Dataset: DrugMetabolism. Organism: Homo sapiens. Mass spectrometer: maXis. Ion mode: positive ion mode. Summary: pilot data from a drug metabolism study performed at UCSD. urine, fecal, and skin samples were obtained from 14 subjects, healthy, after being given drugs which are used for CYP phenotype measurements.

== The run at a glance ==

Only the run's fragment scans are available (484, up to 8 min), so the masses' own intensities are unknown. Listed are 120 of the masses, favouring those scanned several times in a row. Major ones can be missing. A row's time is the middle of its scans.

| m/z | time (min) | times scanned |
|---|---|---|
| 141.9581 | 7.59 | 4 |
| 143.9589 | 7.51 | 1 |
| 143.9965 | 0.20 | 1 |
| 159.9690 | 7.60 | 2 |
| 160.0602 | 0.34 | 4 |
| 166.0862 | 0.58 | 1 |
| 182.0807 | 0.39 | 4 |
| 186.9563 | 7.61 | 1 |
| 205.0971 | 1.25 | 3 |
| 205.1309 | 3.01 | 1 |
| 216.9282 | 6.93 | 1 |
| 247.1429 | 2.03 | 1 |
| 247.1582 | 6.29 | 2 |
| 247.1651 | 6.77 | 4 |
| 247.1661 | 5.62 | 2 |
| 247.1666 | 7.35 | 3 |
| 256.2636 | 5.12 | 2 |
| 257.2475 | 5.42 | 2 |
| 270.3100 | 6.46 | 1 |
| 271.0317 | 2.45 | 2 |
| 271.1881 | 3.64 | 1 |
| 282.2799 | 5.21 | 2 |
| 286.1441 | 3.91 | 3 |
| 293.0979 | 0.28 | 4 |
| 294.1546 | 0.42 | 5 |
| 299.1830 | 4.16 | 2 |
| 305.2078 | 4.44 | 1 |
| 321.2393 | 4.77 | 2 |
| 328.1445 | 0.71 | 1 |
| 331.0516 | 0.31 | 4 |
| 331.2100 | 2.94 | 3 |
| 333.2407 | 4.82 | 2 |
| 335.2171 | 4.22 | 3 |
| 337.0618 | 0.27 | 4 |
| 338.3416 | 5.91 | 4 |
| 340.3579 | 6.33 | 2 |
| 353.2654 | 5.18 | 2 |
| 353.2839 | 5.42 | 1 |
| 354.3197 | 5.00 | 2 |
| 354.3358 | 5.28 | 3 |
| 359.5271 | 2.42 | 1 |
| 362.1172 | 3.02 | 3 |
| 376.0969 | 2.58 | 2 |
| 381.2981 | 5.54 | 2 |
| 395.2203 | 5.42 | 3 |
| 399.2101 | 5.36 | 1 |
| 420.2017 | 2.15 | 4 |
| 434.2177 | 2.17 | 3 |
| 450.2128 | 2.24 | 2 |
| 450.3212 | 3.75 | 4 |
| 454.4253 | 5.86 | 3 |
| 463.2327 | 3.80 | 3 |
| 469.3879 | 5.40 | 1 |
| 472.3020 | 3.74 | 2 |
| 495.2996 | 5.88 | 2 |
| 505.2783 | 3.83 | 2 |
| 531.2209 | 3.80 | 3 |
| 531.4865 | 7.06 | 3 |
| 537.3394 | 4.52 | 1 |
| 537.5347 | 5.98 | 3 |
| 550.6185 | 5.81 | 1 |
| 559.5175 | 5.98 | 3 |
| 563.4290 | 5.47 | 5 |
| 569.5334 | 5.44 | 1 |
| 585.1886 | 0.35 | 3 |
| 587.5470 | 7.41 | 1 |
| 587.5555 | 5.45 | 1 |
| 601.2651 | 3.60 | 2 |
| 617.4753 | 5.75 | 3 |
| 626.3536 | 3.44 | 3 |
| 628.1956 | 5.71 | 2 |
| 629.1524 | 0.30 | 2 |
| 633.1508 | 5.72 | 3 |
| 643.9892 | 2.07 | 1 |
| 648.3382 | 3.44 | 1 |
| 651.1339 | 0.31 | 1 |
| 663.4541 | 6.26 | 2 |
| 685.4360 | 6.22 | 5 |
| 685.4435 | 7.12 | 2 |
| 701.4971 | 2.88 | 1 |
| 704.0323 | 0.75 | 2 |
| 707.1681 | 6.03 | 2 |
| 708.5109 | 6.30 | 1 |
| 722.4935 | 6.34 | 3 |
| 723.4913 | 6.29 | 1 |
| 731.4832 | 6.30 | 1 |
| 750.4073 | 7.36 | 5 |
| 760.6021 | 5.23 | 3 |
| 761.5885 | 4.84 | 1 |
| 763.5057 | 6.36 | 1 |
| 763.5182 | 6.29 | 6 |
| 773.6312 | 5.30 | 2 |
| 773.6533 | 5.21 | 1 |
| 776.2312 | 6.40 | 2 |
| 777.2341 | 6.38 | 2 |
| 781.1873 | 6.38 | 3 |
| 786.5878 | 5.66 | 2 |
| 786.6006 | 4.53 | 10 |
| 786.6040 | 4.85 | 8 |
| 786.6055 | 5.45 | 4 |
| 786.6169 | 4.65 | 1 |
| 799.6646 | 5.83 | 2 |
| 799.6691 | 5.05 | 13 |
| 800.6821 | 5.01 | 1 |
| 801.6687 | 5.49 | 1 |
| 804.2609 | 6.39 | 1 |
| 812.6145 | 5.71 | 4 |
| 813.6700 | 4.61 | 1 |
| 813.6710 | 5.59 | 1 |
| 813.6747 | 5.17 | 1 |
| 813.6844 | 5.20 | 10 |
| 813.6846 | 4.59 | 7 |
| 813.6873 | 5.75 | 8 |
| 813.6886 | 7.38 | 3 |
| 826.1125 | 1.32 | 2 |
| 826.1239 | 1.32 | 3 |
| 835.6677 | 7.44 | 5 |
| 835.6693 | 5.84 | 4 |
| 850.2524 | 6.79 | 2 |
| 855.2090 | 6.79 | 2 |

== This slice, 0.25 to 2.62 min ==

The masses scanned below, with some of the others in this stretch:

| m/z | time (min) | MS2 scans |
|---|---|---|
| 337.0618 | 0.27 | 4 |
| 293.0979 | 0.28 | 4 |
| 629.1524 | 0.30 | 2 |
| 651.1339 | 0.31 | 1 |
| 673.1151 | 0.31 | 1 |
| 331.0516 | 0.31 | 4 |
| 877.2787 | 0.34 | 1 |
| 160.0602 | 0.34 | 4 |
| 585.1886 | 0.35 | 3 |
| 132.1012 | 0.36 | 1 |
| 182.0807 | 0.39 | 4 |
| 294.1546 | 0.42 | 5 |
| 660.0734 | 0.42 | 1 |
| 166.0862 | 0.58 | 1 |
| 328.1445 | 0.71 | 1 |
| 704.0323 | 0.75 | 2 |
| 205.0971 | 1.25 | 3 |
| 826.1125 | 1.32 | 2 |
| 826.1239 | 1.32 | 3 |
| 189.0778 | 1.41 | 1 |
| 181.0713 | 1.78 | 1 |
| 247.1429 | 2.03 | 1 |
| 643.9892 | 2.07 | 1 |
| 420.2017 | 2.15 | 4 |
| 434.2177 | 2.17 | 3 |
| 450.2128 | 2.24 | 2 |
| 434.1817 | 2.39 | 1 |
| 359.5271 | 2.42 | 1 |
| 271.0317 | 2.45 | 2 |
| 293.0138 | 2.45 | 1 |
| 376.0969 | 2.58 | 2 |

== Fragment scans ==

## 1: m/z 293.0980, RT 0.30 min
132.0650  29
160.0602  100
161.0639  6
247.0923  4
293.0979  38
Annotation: [M+H]+ of EDTA (C10H16N2O8); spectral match. O=C(O)CN(CCN(CC(=O)O)CC(=O)O)CC(=O)O.
Peak assignments:
  293.0979 precursor
  247.0923 C9H15N2O6+ (loss of CH2O2)
  160.0602 C6H10NO4+
  132.0650 C5H10NO3+

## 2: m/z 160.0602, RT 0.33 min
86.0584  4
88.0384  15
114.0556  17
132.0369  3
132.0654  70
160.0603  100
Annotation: Composition C6H10NO4+; not identified further. May be an in-source fragment. Estimated probability 0.96.
Peak assignments:
  160.0603 precursor
  132.0654 C5H10NO3+ (loss of CO)
  114.0556 C5H8NO2+ (loss of CH2O2)
  88.0384 C3H6NO2+ (loss of C3H4O2)
  86.0584 C4H8NO+ (loss of C2H2O3)

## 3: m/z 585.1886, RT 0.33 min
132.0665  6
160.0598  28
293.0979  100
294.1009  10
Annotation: Appears at about the same time as scan 1, and together they fit one molecule, C10H16N2O8, as [M+H]+ there and [2M+H]+ here. The ion is then C20H33N4O16+.
Peak assignments:
  160.0598 C6H10NO4+
  132.0665 C5H10NO3+

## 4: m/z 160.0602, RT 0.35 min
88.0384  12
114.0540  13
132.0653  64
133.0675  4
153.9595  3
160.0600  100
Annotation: Composition C6H10NO4+; not identified further. May be an in-source fragment. Estimated probability 0.96.
Peak assignments:
  160.0600 precursor
  132.0653 C5H10NO3+ (loss of CO)
  114.0540 C5H8NO2+ (loss of CH2O2)
  88.0384 C3H6NO2+ (loss of C3H4O2)

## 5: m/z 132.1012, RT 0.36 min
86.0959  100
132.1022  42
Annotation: C6H14NO2+; most likely C6H13NO2 as [M+H]+. No structure assigned. Estimated probability 0.99.
Candidates for C6H13NO2 [M+H]+, with the chance of each:
  2-(propylamino)propanoic acid, CCCNC(C)C(=O)O: 0.05
  Leucine, CC(C)CC(N)C(=O)O: 0.05
  not listed: 0.90
Peak assignments:
  132.1022 precursor
  86.0959 C5H12N+ (loss of CH2O2)

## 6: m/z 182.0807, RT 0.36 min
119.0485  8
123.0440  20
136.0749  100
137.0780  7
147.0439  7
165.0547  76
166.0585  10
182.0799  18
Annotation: Neutral formula C9H11NO3 ([M+H]+); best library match Tyrosine, SMILES NC(Cc1ccc(O)cc1)C(=O)O.
Peak assignments:
  182.0799 precursor
  165.0547 C9H9O3+ (loss of NH3)
  147.0439 C9H7O2+ (loss of H2O + NH3)
  136.0749 C8H10NO+ (loss of CH2O2)
  123.0440 C7H7O2+ (loss of C2H5NO)
  119.0485 C8H7O+ (loss of CH5NO2)

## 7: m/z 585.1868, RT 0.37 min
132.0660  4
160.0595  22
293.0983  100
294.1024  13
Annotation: Appears at about the same time as scan 1, and together they fit one molecule, C10H16N2O8, as [M+H]+ there and [2M+H]+ here. The ion is then C20H33N4O16+.
Peak assignments:
  160.0595 C6H10NO4+
  132.0660 C5H10NO3+

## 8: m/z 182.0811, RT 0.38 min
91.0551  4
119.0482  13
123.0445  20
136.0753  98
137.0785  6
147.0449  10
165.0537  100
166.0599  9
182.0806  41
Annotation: Putatively Tyrosine (C9H11NO3, [M+H]+): NC(Cc1ccc(O)cc1)C(=O)O.
Peak assignments:
  182.0806 precursor
  165.0537 C9H9O3+ (loss of NH3)
  147.0449 C9H7O2+ (loss of H2O + NH3)
  136.0753 C8H10NO+ (loss of CH2O2)
  123.0445 C7H7O2+ (loss of C2H5NO)
  119.0482 C8H7O+ (loss of CH5NO2)
  91.0551 C7H7+ (loss of C2H5NO3)

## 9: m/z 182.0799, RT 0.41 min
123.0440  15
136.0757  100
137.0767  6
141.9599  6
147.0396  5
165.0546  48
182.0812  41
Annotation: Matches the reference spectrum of Tyrosine. Formula C9H11NO3, ion [M+H]+, structure NC(Cc1ccc(O)cc1)C(=O)O.
Peak assignments:
  182.0812 precursor
  165.0546 C9H9O3+ (loss of NH3)
  136.0757 C8H10NO+ (loss of CH2O2)
  123.0440 C7H7O2+ (loss of C2H5NO)

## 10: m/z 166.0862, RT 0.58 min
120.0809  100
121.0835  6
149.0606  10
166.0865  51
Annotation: Phenylalanine, NC(Cc1ccccc1)C(=O)O; C9H11NO2, [M+H]+. No standard was run. Estimated probability 0.92.
Candidates for C9H11NO2 [M+H]+, with the chance of each:
  Phenylalanine, NC(Cc1ccccc1)C(=O)O: 0.92
  not listed: 0.08
Peak assignments:
  166.0865 precursor
  149.0606 C9H9O2+ (loss of NH3)
  120.0809 C8H10N+ phenylalanine immonium

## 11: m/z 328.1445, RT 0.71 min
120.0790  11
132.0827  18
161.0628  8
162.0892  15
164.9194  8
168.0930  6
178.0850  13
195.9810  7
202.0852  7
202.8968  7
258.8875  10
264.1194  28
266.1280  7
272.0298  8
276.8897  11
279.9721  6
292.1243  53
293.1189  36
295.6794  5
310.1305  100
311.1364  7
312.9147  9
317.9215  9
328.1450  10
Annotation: Precursor loses H2O to 310.1305, 2 H2O to 292.1243.

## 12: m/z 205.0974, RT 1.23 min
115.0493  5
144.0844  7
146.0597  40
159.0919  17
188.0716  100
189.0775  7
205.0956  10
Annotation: C11H12N2O2, seen as [M+H]+. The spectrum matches Tryptophan, c1[nH]c2ccccc2c1CC(N)C(=O)O (MSI level 2). Could also be O=C(O)CNCc1c[nH]c2ccccc12.
Peak assignments:
  205.0956 precursor
  188.0716 C11H10NO2+ (loss of NH3)
  159.0919 C10H11N2+ (loss of CH2O2)
  146.0597 C9H8NO+ (loss of C2H5NO)

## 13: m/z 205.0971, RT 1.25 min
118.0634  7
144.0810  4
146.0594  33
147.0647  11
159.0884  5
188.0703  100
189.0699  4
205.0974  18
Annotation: C11H12N2O2, seen as [M+H]+. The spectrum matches Tryptophan, NC(Cc1c[nH]c2ccccc12)C(=O)O (MSI level 2). Could also be O=C(O)CNCc1c[nH]c2ccccc12.
Peak assignments:
  205.0974 precursor
  188.0703 C11H10NO2+ (loss of NH3)
  146.0594 C9H8NO+ (loss of C2H5NO)
  144.0810 C10H10N+ (loss of CH3NO2)
  118.0634 C8H8N+ (loss of C3H5NO2)

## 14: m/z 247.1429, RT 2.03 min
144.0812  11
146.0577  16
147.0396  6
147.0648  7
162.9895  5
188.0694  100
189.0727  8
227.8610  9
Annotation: Composition C14H19N2O2+; not identified further. Estimated probability 1.00. Likely class: Carboxylic acids and derivatives.
Peak assignments:
  188.0694 C11H10NO2+ (loss of C3H9N)
  146.0577 C9H8NO+
  144.0812 C10H10N+

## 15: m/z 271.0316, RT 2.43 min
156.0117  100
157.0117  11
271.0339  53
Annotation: [M+H]+ of sulfamethizole (C9H10N4O2S2); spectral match. Cc1nnc(NS(=O)(=O)c2ccc(N)cc2)s1.
Peak assignments:
  157.0117 C7H9S2+
  156.0117 C6H6NO2S+

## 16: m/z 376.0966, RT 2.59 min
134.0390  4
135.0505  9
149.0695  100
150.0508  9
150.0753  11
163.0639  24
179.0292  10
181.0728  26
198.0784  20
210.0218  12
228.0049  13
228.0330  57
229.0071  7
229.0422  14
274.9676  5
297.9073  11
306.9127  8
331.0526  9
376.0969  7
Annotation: [M+H]+ of C17H17N3O5S; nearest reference COc1ccc2[nH]c(S(=O)Cc3ncc(C(=O)O)c(OC)c3C)nc2c1, or a close isomer.
Peak assignments:
  376.0969 precursor
  228.0330 C9H10NO4S+
  210.0218 C9H8NO3S+
  150.0508 C3H8N3O4+
  149.0695 C8H9N2O+

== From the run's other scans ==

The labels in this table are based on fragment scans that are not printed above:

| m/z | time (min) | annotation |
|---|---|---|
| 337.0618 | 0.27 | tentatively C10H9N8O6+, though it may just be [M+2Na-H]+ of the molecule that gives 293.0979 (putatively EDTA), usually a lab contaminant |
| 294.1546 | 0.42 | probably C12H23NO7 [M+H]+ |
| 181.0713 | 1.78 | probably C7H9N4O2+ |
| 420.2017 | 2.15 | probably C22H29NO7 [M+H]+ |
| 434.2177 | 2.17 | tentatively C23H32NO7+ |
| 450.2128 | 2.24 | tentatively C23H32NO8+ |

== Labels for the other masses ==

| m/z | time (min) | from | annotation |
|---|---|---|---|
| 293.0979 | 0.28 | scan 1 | putatively EDTA, C10H16N2O8 [M+H]+, usually a lab contaminant |
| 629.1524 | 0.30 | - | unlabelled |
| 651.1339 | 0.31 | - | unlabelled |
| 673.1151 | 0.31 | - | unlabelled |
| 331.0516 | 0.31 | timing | probably [M+K]+ of the molecule that gives 293.0979 (putatively EDTA), usually a lab contaminant |
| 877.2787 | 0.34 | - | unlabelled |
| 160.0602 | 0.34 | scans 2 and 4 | C6H10NO4+ |
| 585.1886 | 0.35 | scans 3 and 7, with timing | probably [2M+H]+ of the molecule that gives 293.0979 (putatively EDTA), usually a lab contaminant |
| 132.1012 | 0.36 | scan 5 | probably C6H13NO2 [M+H]+ |
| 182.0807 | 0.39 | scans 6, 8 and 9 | putatively Tyrosine, C9H11NO3 [M+H]+ |
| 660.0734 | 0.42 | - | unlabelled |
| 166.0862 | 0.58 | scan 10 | Phenylalanine, C9H11NO2 [M+H]+ |
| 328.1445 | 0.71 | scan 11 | unlabelled |
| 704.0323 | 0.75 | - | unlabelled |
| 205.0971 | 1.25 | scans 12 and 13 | putatively Tryptophan or an isomer, C11H12N2O2 [M+H]+ |
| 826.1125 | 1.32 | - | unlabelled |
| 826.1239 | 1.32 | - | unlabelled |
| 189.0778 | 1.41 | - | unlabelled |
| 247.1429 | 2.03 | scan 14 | C14H19N2O2+ |
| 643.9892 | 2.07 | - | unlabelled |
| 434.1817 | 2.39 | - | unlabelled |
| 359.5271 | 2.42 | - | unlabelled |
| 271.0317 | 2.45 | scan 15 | putatively sulfamethizole, C9H10N4O2S2 [M+H]+, often an added standard |
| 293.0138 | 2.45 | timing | probably [M+Na]+ of the molecule that gives 271.0317 (putatively sulfamethizole), often an added standard |
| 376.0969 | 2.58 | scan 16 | tentatively COc1ccc2[nH]c(S(=O)Cc3ncc(C(=O)O)c(OC)c3C)nc2c1 or an isomer, C17H17N3O5S [M+H]+ |

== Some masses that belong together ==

- At 0.28 min, 3 masses probably come from one molecule, putatively EDTA (C10H16N2O8), usually a lab contaminant: 293.0979 [M+H]+, 331.0516 [M+K]+ and 585.1886 [2M+H]+.
- At 2.45 min, 2 masses probably come from one molecule, putatively sulfamethizole (C9H10N4O2S2), often an added standard: 271.0317 [M+H]+ and 293.0138 [M+Na]+.